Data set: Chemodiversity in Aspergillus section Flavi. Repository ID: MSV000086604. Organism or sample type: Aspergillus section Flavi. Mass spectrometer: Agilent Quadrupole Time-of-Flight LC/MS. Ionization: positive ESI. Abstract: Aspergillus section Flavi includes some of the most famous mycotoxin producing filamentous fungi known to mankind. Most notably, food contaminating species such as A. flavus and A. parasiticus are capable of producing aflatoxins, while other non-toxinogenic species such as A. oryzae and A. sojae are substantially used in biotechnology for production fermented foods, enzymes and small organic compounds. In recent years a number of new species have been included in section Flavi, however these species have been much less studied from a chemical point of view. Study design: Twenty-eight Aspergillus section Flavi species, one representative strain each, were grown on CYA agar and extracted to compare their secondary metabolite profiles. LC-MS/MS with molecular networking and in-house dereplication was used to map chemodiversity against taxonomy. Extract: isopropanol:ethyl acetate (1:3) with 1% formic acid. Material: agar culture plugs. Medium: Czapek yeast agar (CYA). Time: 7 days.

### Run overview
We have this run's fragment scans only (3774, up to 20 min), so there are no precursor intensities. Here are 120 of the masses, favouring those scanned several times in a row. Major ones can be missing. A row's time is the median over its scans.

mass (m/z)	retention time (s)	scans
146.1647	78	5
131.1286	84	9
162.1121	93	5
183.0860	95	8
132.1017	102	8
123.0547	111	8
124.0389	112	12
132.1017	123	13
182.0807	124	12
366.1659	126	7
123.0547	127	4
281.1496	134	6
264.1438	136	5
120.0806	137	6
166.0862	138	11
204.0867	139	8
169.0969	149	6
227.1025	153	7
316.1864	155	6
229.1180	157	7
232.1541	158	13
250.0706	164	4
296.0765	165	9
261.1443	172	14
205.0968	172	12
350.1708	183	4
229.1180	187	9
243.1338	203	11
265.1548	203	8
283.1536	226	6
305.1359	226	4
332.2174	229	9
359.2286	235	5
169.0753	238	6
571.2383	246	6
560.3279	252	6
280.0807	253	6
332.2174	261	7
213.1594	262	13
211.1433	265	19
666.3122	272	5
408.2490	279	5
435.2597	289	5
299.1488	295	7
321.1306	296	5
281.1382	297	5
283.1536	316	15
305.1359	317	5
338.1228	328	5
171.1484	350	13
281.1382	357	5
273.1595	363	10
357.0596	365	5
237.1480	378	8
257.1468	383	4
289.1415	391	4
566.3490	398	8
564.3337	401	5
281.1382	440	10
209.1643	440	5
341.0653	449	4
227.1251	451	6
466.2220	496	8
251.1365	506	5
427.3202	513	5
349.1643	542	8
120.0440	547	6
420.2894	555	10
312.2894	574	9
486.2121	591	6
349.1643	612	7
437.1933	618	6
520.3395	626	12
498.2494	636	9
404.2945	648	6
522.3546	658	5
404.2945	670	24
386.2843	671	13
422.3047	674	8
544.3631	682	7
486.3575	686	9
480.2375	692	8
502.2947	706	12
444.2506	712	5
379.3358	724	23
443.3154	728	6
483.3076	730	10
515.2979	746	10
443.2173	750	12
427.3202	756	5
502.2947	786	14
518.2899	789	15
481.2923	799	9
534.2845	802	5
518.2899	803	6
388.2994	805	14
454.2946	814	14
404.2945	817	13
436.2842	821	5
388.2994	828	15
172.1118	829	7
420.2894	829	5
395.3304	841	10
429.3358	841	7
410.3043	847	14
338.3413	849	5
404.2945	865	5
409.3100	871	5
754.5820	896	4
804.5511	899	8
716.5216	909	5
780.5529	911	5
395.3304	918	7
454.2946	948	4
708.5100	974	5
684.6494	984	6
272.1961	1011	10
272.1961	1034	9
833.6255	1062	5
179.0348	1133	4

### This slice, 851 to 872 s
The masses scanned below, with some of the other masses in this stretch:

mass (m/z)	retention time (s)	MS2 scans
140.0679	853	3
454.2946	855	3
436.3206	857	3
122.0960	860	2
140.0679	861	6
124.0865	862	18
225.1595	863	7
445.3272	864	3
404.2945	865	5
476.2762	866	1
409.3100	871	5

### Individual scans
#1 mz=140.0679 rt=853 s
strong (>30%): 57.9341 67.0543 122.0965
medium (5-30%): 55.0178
Best ion formula, uncertain: C5H11NNaO2+. A better scan would help confirm this.
Fragment ions: 55.0178: C3H3O+; 67.0543: C5H7+

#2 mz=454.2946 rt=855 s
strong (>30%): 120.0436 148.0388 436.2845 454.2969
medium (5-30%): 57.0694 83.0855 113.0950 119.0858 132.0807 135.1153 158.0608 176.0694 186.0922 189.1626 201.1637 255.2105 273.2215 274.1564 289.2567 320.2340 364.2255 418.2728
Composition C28H40NO4+; not identified further.
Fragment ions: 57.0694: C4H9+; 83.0855: C6H11+; 113.0950: C7H13O+; 119.0858: C9H11+; 120.0436: C7H6NO+; 132.0807: C9H10N+; 148.0388: C8H6NO2+; 176.0694: C10H10NO2+; 189.1626: C14H21+; 201.1637: C15H21+; 255.2105: C19H27+; 273.2215: C19H29O+; 274.1564: C17H22O3+•; 320.2340: C20H32O3+•; 364.2255: C24H30NO2+; 418.2728: C28H36NO2+; 436.2845: C28H38NO3+; 454.2969: C28H40NO4+ precursor

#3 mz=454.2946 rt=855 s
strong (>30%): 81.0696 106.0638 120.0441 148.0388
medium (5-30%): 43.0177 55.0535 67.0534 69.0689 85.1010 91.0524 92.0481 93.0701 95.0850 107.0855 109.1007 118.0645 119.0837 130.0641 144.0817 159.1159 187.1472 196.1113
Best ion formula, uncertain: C28H40NO4+.
Fragment ions: 43.0177: C2H3O+; 55.0535: C4H7+; 67.0534: C5H7+; 69.0689: C5H9+; 81.0696: C6H9+; 85.1010: C6H13+; 93.0701: C7H9+; 95.0850: C7H11+; 107.0855: C8H11+; 109.1007: C8H13+; 118.0645: C8H8N+; 120.0441: C7H6NO+; 130.0641: C9H8N+; 148.0388: C8H6NO2+; 159.1159: C12H15+; 187.1472: C14H19+; 196.1113: C14H14N+

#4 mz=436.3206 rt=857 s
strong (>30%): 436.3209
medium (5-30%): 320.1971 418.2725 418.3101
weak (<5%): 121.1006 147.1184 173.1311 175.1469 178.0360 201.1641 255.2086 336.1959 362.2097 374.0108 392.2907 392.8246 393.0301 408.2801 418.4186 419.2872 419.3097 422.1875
Best ion formula, uncertain: C29H42NO2+.

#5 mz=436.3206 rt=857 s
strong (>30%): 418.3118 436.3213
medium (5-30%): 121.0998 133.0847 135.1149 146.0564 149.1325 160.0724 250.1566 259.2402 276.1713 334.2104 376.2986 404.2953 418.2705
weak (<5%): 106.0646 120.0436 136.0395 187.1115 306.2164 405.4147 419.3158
Best ion formula, uncertain: C29H42NO2+.
Fragment ions: 106.0646: C7H8N+; 120.0436: C7H6NO+; 136.0395: C7H6NO2+; 149.1325: C11H17+; 187.1115: C13H15O+; 259.2402: C19H31+; 376.2986: C27H38N+; 404.2953: C28H38NO+; 418.3118: C29H40NO+; 436.3213: C29H42NO2+ precursor

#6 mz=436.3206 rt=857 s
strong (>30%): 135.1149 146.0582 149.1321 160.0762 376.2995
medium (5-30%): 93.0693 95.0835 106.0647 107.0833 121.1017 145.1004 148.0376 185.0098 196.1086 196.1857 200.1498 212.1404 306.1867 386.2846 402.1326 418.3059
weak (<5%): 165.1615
Best ion formula, uncertain: C29H42NO2+.
Fragment ions: 93.0693: C7H9+; 106.0647: C7H8N+; 121.1017: C9H13+; 145.1004: C11H13+; 149.1321: C11H17+; 160.0762: C10H10NO+; 376.2995: C27H38N+; 386.2846: C28H36N+

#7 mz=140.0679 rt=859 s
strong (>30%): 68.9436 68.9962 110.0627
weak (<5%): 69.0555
Composition C5H11NNaO2+; not identified further. A better scan would help confirm this. Much of the strong signal is not assigned to this ion.

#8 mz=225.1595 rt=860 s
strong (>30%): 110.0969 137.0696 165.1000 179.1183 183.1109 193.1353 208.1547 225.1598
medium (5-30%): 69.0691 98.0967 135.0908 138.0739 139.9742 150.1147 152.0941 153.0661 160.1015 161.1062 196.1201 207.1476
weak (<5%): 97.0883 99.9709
Best ion formula, uncertain: C12H21N2O2+.

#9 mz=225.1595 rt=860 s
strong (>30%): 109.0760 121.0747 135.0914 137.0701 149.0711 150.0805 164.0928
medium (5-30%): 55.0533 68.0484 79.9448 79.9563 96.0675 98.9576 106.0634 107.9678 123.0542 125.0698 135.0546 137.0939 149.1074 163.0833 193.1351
Ion C12H21N2O2+, likely [M+H]+ of C12H20N2O2; structure open.
Fragment ions: 55.0533: C4H7+; 68.0484: C4H6N+; 109.0760: C6H9N2+; 123.0542: C6H7N2O+; 125.0698: C6H9N2O+; 135.0914: C8H11N2+; 137.0701: C7H9N2O+; 149.1074: C9H13N2+
Chance of each structure for C12H20N2O2 [M+H]+: 8% Deoxyneo-beta-hydroxyaspergillic acid, CC(C)Cc1ncc(CC(C)(C)O)[nH]c1=O; 6% Ochramide A, CC(C)Cc1cnc(C(O)C(C)C)c(=O)[nH]1; 4% 1-(6-methoxypyridazin-3-yl)heptan-1-ol, CCCCCCC(O)c1ccc(OC)nn1; 82% not listed

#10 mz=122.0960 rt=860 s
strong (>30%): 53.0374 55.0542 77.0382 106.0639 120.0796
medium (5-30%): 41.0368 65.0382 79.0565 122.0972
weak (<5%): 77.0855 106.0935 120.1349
Composition C8H12N+; not identified further. A better scan would help confirm this.

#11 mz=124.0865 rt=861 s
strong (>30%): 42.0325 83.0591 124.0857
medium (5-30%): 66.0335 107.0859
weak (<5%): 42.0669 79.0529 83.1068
Composition C6H10N3+; not identified further. A better scan would help confirm this.

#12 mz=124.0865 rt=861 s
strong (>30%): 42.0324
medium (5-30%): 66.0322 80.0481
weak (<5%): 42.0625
Composition C6H10N3+; not identified further. A better scan would help confirm this.

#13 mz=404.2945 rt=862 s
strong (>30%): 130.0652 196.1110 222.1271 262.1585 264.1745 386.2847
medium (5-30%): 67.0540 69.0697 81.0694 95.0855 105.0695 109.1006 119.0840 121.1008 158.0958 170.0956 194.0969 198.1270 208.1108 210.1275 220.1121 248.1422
Composition C28H38NO+; not identified further.
Fragment ions: 67.0540: C5H7+; 69.0697: C5H9+; 81.0694: C6H9+; 95.0855: C7H11+; 105.0695: C8H9+; 109.1006: C8H13+; 121.1008: C9H13+; 130.0652: C9H8N+; 158.0958: C11H12N+; 170.0956: C12H12N+; 194.0969: C14H12N+; 196.1110: C14H14N+; 198.1270: C14H16N+; 208.1108: C15H14N+; 210.1275: C15H16N+; 220.1121: C16H14N+; 222.1271: C16H16N+; 248.1422: C18H18N+; 262.1585: C19H20N+; 264.1745: C19H22N+; 386.2847: C28H36N+

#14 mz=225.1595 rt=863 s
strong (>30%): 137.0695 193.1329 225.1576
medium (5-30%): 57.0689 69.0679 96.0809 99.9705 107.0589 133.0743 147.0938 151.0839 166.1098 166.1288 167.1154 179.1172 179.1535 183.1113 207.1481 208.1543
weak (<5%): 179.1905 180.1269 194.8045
Precursor loses H2O to 207.1481, CH4O to 193.1329, CH2O2 to 179.1535, C2H6O to 179.1172. By mass alone: 96.0809 C6H10N+, 57.0689 C4H9+.

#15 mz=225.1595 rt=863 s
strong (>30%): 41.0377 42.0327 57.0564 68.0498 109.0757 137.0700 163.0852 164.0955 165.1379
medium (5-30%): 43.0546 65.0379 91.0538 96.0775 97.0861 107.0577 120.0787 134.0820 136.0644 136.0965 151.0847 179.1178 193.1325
Ion C12H21N2O2+, likely [M+H]+ of C12H20N2O2; structure open.
Fragment ions: 41.0377: C3H5+; 43.0546: C3H7+; 65.0379: C5H5+; 68.0498: C4H6N+; 91.0538: C7H7+; 109.0757: C6H9N2+; 137.0700: C7H9N2O+; 165.1379: C10H17N2+; 179.1178: C10H15N2O+; 193.1325: C11H17N2O+

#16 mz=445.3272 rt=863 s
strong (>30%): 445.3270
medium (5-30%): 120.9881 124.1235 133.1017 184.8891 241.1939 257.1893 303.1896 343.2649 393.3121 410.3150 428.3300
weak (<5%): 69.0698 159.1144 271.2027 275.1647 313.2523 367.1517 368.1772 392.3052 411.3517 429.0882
By mass alone: 133.1017 C10H13+, 69.0698 C5H9+.

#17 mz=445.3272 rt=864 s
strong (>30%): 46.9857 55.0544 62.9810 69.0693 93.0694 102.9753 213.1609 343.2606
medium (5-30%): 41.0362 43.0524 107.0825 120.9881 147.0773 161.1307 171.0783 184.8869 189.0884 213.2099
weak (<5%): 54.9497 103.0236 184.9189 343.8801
By mass alone: 93.0694 C7H9+, 69.0693 C5H9+, 55.0544 C4H7+.

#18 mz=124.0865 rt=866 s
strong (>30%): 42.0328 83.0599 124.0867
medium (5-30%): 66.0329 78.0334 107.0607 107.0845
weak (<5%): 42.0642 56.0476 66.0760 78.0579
Composition C6H10N3+; not identified further.
Fragment ions: 42.0328: C2H4N+; 66.0329: C4H4N+; 78.0334: C5H4N+; 83.0599: C4H7N2+; 107.0607: C6H7N2+; 124.0867: C6H10N3+ precursor

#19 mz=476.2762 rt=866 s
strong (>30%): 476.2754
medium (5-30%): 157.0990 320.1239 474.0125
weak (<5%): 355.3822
Best ion formula, uncertain: C28H39NNaO4+. This ion alone may not settle the call.
Fragment ions: 320.1239: C18H19NNaO3+; 476.2754: C28H39NNaO4+ precursor

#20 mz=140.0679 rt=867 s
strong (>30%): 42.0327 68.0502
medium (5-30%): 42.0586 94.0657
Best ion formula, uncertain: C5H11NNaO2+. A better scan would help confirm this.

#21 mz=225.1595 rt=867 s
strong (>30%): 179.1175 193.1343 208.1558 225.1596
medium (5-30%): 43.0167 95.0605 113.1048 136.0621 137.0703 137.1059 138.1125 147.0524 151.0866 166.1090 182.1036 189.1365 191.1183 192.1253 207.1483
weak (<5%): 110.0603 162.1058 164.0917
Best ion formula, uncertain: C12H21N2O2+.

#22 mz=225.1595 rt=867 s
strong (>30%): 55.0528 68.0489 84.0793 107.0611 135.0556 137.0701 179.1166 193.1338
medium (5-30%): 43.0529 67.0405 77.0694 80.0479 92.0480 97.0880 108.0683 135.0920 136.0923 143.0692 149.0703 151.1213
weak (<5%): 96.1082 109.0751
Ion C12H21N2O2+, likely [M+H]+ of C12H20N2O2; structure open.

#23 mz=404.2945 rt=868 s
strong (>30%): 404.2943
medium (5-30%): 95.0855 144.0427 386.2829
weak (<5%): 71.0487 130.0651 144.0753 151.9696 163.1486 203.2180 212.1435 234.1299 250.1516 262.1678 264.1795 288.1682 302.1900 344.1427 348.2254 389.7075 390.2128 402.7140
Ion C28H38NO+, likely [M+H]+ of C28H37NO; structure open. A better scan would help confirm this.
Fragment ions: 71.0487: C4H7O+; 95.0855: C7H11+; 163.1486: C12H19+; 212.1435: C15H18N+; 302.1900: C22H24N+; 386.2829: C28H36N+; 404.2943: C28H38NO+ precursor
Chance of each structure for C28H37NO [M+H]+: 11% C=C(C)C1=C(c2c[nH]c3ccccc23)C2C(C)CCC3(C)C(C)CCC(O)C23CC1; 3% CC1CCC2(C)C(C)CCC(O)C23CCC2=C(c4c[nH]c5cccc(c45)C2(C)C)C13; 86% not listed

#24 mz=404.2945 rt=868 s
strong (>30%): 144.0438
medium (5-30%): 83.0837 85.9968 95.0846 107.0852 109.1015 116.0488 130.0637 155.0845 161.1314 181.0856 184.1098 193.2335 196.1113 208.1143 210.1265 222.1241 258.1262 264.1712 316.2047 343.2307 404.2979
Ion C28H38NO+, likely [M+H]+ of C28H37NO; structure open. A better scan would help confirm this.
Fragment ions: 95.0846: C7H11+; 107.0852: C8H11+; 109.1015: C8H13+; 116.0488: C8H6N+; 144.0438: C9H6NO+; 155.0845: C12H11+; 161.1314: C12H17+; 196.1113: C14H14N+; 210.1265: C15H16N+; 316.2047: C23H26N+; 404.2979: C28H38NO+ precursor
Chance of each structure for C28H37NO [M+H]+: 11% C=C(C)C1=C(c2c[nH]c3ccccc23)C2C(C)CCC3(C)C(C)CCC(O)C23CC1; 3% CC1CCC2(C)C(C)CCC(O)C23CCC2=C(c4c[nH]c5cccc(c45)C2(C)C)C13; 86% not listed

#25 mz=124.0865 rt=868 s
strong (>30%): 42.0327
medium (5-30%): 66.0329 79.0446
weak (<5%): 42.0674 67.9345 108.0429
Composition C6H10N3+; not identified further. A better scan would help confirm this.

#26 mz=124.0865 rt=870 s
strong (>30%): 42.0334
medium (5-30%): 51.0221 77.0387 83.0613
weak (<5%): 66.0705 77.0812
[M+H]+ of C6H9N3; best candidate, uncertain: 3,3'-Iminobispropanenitrile, N#CCCNCCC#N.
Fragment ions: 42.0334: C2H4N+; 51.0221: C4H3+
Chance of each structure for C6H9N3 [M+H]+: 66% 3,3'-Iminobispropanenitrile, N#CCCNCCC#N; 10% 2,5-dimethylpyrimidin-4-amine, Cc1ncc(C)c(N)n1; 24% not listed

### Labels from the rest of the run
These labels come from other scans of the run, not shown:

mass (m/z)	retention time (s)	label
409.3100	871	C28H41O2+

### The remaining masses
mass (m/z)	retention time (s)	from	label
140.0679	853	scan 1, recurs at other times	tentatively C5H11NNaO2+ (perhaps background, or a peak's tail)
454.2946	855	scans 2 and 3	C28H40NO4+
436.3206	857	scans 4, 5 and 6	tentatively C29H42NO2+
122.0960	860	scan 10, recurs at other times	probably C8H12N+ (perhaps background, or a peak's tail)
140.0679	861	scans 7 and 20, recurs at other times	probably C5H11NNaO2+ (the spectrum may be mixed) (perhaps background, or a peak's tail)
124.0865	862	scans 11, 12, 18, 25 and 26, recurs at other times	tentatively 3,3'-Iminobispropanenitrile, C6H9N3 [M+H]+ (perhaps background, or a peak's tail)
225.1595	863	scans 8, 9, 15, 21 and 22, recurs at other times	probably C12H20N2O2 [M+H]+ (perhaps background, or a peak's tail)
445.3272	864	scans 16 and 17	unknown
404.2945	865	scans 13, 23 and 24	probably C28H37NO [M+H]+
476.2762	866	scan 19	tentatively C28H39NNaO4+